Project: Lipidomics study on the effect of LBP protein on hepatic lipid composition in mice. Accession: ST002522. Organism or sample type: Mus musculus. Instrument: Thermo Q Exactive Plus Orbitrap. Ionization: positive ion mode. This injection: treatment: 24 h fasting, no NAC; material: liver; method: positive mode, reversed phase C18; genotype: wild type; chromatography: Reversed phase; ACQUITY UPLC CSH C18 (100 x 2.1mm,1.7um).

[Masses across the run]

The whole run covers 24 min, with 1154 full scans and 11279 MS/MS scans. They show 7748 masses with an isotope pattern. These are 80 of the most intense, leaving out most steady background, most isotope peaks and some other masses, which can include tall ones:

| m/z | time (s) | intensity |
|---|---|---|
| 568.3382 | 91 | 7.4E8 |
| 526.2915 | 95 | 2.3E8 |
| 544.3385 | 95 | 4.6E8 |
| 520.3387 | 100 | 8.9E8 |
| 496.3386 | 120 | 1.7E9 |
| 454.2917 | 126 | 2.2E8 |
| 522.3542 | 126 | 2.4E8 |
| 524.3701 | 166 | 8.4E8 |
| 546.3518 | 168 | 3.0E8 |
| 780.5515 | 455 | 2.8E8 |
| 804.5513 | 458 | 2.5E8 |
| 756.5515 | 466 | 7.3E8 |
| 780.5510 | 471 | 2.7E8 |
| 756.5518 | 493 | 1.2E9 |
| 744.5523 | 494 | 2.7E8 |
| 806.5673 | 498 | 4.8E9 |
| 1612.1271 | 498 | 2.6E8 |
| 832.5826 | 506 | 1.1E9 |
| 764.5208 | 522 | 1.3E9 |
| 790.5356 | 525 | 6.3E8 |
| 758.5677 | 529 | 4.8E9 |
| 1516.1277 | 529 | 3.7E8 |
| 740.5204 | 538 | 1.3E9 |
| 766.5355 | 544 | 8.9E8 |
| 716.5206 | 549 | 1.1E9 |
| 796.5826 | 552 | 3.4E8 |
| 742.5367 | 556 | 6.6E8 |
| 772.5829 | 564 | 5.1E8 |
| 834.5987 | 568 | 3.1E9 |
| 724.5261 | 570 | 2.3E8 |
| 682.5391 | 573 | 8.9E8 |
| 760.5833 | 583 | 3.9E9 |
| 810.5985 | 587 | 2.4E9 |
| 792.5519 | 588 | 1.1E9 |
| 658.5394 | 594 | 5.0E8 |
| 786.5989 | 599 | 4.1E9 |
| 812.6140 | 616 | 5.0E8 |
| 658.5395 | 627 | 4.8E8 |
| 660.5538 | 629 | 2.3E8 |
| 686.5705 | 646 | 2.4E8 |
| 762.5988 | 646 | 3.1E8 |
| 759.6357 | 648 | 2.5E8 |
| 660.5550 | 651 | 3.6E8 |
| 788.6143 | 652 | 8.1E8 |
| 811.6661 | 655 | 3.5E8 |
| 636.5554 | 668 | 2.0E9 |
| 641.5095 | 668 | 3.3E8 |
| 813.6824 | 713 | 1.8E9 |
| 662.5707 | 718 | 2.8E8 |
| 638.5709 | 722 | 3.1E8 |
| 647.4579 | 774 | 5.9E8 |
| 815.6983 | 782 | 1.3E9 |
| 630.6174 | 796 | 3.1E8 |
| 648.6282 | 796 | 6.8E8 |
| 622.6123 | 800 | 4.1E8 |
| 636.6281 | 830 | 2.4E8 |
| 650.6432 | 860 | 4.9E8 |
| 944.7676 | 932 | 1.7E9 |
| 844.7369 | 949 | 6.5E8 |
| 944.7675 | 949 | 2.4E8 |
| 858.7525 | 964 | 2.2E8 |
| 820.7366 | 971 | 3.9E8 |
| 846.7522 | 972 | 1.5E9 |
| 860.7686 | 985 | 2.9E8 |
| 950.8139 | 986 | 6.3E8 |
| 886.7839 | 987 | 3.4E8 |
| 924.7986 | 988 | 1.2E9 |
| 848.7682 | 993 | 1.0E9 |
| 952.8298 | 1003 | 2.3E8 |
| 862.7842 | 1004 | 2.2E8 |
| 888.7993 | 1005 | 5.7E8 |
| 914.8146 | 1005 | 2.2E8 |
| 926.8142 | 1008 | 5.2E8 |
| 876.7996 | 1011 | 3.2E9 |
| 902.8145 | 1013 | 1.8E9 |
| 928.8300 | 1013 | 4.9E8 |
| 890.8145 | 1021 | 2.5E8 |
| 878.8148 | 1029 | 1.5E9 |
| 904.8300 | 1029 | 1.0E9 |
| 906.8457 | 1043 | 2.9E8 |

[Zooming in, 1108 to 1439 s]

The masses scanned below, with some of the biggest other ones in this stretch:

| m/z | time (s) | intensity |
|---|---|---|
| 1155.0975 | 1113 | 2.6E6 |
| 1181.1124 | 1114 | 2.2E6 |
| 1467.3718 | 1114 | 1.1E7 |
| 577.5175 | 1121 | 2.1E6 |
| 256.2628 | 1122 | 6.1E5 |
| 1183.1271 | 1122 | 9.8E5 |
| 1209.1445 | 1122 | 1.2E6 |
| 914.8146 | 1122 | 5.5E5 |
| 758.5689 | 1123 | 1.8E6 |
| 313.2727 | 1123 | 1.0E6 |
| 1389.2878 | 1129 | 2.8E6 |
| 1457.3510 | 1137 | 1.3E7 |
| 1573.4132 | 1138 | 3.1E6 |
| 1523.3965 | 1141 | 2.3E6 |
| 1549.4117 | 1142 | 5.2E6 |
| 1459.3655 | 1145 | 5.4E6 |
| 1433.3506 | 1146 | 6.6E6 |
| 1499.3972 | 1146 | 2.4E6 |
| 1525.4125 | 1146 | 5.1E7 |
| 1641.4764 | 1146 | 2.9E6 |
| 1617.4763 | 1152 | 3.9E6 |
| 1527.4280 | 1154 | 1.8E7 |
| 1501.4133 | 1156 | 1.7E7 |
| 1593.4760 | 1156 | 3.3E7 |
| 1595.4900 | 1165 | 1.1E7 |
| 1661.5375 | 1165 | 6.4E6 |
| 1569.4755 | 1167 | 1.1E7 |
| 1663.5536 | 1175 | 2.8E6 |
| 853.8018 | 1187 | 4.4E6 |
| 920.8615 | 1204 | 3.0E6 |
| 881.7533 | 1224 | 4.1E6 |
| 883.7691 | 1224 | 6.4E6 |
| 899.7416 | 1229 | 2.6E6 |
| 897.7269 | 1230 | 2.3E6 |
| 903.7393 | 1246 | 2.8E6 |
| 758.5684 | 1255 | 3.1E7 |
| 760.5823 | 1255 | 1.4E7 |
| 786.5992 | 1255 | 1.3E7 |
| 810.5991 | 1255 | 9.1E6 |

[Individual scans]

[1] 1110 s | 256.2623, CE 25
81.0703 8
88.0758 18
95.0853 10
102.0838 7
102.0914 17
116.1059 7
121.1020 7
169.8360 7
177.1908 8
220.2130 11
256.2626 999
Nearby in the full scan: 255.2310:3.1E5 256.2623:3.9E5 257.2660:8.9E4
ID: Peaks explained: 102.0914 C5H12NO+, 95.0853 C7H11+, 88.0758 C4H10NO+. Tentatively Palmitamide, CCCCCCCCCCCCCCCC(N)=O or a related isomer (C16H33NO, [M+H]+). Estimated probability 0.66.
Chance of each structure for C16H33NO [M+H]+: Palmitamide, CCCCCCCCCCCCCCCC(N)=O: 0.29; something else: 0.71

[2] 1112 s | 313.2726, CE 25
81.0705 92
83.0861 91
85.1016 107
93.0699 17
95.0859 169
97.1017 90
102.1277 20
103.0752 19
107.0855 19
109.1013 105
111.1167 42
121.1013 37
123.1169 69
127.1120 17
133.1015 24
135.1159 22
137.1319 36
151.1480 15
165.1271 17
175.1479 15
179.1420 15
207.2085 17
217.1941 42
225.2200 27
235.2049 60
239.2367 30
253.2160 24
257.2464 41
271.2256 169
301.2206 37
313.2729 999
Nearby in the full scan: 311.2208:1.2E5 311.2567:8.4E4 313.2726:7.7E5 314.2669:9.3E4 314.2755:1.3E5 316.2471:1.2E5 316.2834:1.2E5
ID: Peaks explained: 109.1013 C8H13+, 97.1017 C7H13+, 95.0859 C7H11+, 85.1016 C6H13+, 83.0861 C6H11+, 81.0705 C6H9+. Likely the lipid MG 16:0 (C19H38O4, [M+H-H2O]+). Estimated probability 0.71.

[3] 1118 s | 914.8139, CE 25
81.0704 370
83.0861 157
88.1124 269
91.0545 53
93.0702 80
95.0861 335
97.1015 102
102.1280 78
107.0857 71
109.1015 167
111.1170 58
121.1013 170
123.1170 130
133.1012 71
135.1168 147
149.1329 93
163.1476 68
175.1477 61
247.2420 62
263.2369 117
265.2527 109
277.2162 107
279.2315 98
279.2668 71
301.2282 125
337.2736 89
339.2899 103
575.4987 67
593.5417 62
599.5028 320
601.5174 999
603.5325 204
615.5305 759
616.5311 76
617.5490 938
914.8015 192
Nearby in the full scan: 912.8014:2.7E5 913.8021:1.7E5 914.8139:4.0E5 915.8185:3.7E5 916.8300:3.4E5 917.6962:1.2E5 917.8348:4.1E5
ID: Assigned ions: 617.5490 C40H73O4+, 601.5174 C39H69O4+, 95.0861 C7H11+, 81.0704 C6H9+. The ion is C58H108NO6+. Estimated probability 1.00.

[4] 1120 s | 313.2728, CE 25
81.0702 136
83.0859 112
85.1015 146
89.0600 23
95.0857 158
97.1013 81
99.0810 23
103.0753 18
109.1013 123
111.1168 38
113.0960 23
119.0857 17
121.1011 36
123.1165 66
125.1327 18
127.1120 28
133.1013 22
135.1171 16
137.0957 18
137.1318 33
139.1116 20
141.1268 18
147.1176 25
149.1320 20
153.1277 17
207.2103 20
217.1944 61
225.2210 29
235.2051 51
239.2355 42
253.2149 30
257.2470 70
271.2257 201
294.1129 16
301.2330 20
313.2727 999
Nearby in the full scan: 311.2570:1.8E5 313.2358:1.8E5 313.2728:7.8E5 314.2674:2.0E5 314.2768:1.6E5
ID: Assigned ions: 109.1013 C8H13+, 95.0857 C7H11+, 85.1015 C6H13+, 81.0702 C6H9+. The ion is C19H37O3+. Possibly formed in the source. Estimated probability 1.00.

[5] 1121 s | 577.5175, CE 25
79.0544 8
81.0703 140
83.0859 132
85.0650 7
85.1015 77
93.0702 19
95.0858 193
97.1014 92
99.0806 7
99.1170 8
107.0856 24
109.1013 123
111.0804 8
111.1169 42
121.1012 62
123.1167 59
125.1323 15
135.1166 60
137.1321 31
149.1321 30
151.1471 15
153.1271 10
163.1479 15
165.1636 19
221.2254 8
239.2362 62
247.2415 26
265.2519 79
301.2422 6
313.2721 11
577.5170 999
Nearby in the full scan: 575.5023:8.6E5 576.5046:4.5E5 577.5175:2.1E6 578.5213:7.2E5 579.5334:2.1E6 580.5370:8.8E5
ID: Fragment formulas: 265.2519 C18H33O+, 109.1013 C8H13+, 97.1014 C7H13+, 95.0858 C7H11+, 83.0859 C6H11+, 81.0703 C6H9+. The ion is C37H69O4+. Estimated probability 1.00. Likely class: Glycerolipids.

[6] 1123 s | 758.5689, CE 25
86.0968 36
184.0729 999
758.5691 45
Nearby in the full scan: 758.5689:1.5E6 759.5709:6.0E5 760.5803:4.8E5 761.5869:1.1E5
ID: [M+H]+ of PC 34:2, C42H80NO8P. Estimated probability 0.99.

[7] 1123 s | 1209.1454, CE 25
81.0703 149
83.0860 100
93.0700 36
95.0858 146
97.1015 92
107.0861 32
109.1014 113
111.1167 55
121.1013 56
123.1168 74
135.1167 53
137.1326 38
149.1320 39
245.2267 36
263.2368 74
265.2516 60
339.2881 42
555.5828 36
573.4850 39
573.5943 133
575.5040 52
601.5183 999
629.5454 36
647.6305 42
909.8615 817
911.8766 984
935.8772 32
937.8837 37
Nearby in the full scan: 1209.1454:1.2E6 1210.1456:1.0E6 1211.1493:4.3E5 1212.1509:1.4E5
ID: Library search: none. No formula scored well. Low-mass fragments fit 109.1014 C8H13+, 97.1015 C7H13+, 95.0858 C7H11+, 83.0860 C6H11+, 81.0703 C6H9+.

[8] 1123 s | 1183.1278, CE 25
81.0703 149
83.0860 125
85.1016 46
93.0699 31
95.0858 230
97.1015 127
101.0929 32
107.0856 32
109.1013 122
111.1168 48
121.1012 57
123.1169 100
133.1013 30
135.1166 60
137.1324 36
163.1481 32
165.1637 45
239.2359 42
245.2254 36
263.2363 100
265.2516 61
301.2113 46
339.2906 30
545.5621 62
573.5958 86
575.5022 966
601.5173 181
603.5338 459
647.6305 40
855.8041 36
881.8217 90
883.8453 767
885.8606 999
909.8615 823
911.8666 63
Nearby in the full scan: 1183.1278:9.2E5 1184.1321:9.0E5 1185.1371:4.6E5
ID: Fragments: 909.8615 C61H113O4+, 885.8606 C59H113O4+, 883.8453 C59H111O4+, 97.1015 C7H13+, 95.0858 C7H11+, 81.0703 C6H9+. Tentative composition C77H148NO6+.

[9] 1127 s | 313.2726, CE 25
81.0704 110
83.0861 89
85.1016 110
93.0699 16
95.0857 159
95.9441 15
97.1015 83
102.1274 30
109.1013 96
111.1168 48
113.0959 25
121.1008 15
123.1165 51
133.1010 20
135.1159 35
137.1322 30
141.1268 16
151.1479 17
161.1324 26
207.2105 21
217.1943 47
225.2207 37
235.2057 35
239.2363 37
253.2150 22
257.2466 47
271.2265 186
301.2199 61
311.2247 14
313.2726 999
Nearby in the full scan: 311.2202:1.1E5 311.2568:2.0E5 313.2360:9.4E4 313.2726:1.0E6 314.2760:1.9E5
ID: Fragments: 271.2265 C16H31O3+, 95.0857 C7H11+, 85.1016 C6H13+. The ion is C19H37O3+. Possibly formed in the source. Estimated probability 1.00.

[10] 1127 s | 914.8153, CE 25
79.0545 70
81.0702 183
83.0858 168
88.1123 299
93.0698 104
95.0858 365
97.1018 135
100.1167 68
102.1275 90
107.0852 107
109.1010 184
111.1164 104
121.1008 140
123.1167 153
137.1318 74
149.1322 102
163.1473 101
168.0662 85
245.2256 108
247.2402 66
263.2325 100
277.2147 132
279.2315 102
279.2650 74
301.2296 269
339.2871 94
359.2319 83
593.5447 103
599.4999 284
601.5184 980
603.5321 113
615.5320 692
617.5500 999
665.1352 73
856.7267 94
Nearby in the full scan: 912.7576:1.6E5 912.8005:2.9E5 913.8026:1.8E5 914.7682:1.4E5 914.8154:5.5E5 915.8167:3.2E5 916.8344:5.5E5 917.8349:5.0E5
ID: Assigned product ions: 617.5500 C40H73O4+, 601.5184 C39H69O4+, 109.1010 C8H13+, 95.0858 C7H11+, 83.0858 C6H11+, 81.0702 C6H9+. The ion is C58H108NO6+. Estimated probability 1.00. Likely class: Glycerolipids.

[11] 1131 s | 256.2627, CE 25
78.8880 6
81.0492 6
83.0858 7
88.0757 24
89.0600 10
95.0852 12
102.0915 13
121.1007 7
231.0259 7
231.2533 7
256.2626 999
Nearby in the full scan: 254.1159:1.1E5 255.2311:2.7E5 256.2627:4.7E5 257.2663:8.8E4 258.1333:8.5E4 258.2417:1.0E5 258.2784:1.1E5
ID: Assigned ions: 121.1007 C9H13+, 102.0915 C5H12NO+, 95.0852 C7H11+, 88.0757 C4H10NO+, 83.0858 C6H11+. Ion C16H34NO+, likely [M+H]+ of C16H33NO; structure open. Estimated probability 0.95.
Chance of each structure for C16H33NO [M+H]+: Palmitamide, CCCCCCCCCCCCCCCC(N)=O: 0.29; something else: 0.71

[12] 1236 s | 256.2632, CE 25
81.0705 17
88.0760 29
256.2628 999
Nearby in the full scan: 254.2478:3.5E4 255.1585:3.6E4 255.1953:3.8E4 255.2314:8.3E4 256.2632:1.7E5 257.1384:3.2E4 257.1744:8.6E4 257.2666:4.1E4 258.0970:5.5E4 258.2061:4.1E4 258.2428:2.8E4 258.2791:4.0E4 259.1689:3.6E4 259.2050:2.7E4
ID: Assigned product ions: 88.0760 C4H10NO+, 81.0705 C6H9+. The ion is C16H34NO+. Estimated probability 1.00.
Chance of each structure for C16H33NO [M+H]+: Palmitamide, CCCCCCCCCCCCCCCC(N)=O: 0.14; something else: 0.86

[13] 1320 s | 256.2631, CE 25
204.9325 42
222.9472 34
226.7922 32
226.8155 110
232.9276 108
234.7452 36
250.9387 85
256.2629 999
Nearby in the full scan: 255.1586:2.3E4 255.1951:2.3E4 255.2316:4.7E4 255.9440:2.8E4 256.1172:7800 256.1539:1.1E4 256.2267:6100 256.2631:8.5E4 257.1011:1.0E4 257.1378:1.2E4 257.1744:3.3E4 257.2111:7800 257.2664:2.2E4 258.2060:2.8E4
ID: Tentative composition C16H34NO+. A better scan would help confirm this.

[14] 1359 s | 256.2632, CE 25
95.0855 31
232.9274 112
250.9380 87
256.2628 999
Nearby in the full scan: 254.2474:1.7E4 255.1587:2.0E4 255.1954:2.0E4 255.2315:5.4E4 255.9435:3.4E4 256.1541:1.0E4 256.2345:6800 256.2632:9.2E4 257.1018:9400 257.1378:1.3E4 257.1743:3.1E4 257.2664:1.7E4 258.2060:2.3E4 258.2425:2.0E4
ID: Tentative composition C16H34NO+. The call may need more than this one scan.

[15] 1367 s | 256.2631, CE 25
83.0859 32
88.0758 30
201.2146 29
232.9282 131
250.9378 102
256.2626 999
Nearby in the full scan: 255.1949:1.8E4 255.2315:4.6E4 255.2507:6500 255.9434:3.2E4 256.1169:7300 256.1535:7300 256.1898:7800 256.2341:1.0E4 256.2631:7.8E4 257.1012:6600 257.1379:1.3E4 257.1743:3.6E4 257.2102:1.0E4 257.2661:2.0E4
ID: Tentative composition C16H34NO+.

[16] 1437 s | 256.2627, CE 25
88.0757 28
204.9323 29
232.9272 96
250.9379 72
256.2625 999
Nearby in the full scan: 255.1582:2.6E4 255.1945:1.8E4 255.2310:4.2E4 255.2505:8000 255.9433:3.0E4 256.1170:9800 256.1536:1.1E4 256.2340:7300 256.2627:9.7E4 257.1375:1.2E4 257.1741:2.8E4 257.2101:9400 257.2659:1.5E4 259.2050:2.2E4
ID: Likely inorganic or metal-containing ion. Estimated probability 0.80.

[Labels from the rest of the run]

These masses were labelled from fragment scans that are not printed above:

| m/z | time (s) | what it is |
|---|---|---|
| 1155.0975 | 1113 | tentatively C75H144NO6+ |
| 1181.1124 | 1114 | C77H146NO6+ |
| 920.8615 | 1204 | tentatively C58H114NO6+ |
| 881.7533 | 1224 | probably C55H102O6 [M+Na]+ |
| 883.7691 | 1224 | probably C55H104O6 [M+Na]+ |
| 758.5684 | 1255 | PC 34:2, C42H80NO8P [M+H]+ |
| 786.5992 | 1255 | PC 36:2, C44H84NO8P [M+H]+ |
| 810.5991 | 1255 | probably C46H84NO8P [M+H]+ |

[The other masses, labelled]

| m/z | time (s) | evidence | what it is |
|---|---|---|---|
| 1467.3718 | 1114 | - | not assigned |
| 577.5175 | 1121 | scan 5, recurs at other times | C37H69O4+ (perhaps background, or a peak's tail) |
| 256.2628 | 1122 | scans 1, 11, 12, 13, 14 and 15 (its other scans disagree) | tentatively Palmitamide or an isomer, C16H33NO [M+H]+, usually a lab contaminant |
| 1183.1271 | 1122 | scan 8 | tentatively C77H148NO6+ |
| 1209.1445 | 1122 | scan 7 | not assigned |
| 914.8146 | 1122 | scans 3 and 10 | C58H108NO6+ |
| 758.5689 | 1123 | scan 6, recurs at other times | PC 34:2, C42H80NO8P [M+H]+ (perhaps background, or a peak's tail) |
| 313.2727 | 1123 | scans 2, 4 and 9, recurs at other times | likely MG 16:0, C19H38O4 [M+H-H2O]+ (perhaps background, or a peak's tail) |
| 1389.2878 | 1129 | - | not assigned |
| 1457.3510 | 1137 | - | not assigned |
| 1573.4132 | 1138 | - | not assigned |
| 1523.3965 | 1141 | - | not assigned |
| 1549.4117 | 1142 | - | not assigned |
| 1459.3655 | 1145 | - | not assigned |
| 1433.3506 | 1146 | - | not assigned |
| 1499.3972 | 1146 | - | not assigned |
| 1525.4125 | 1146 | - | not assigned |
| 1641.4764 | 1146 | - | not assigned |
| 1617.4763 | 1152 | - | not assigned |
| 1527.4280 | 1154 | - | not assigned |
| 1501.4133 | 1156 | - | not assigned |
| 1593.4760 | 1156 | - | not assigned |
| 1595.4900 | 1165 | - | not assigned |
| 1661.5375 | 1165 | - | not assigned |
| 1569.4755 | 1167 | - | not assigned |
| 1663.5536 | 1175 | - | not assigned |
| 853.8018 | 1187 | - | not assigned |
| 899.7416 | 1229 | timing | probably [M+K]+ of the molecule that gives 883.7691 (C55H104O6) |
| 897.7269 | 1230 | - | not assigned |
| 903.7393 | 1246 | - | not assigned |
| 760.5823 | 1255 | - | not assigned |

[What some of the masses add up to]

- At 1224 s, 2 masses probably come from one molecule, C55H104O6: 883.7691 [M+Na]+ and 899.7416 [M+K]+.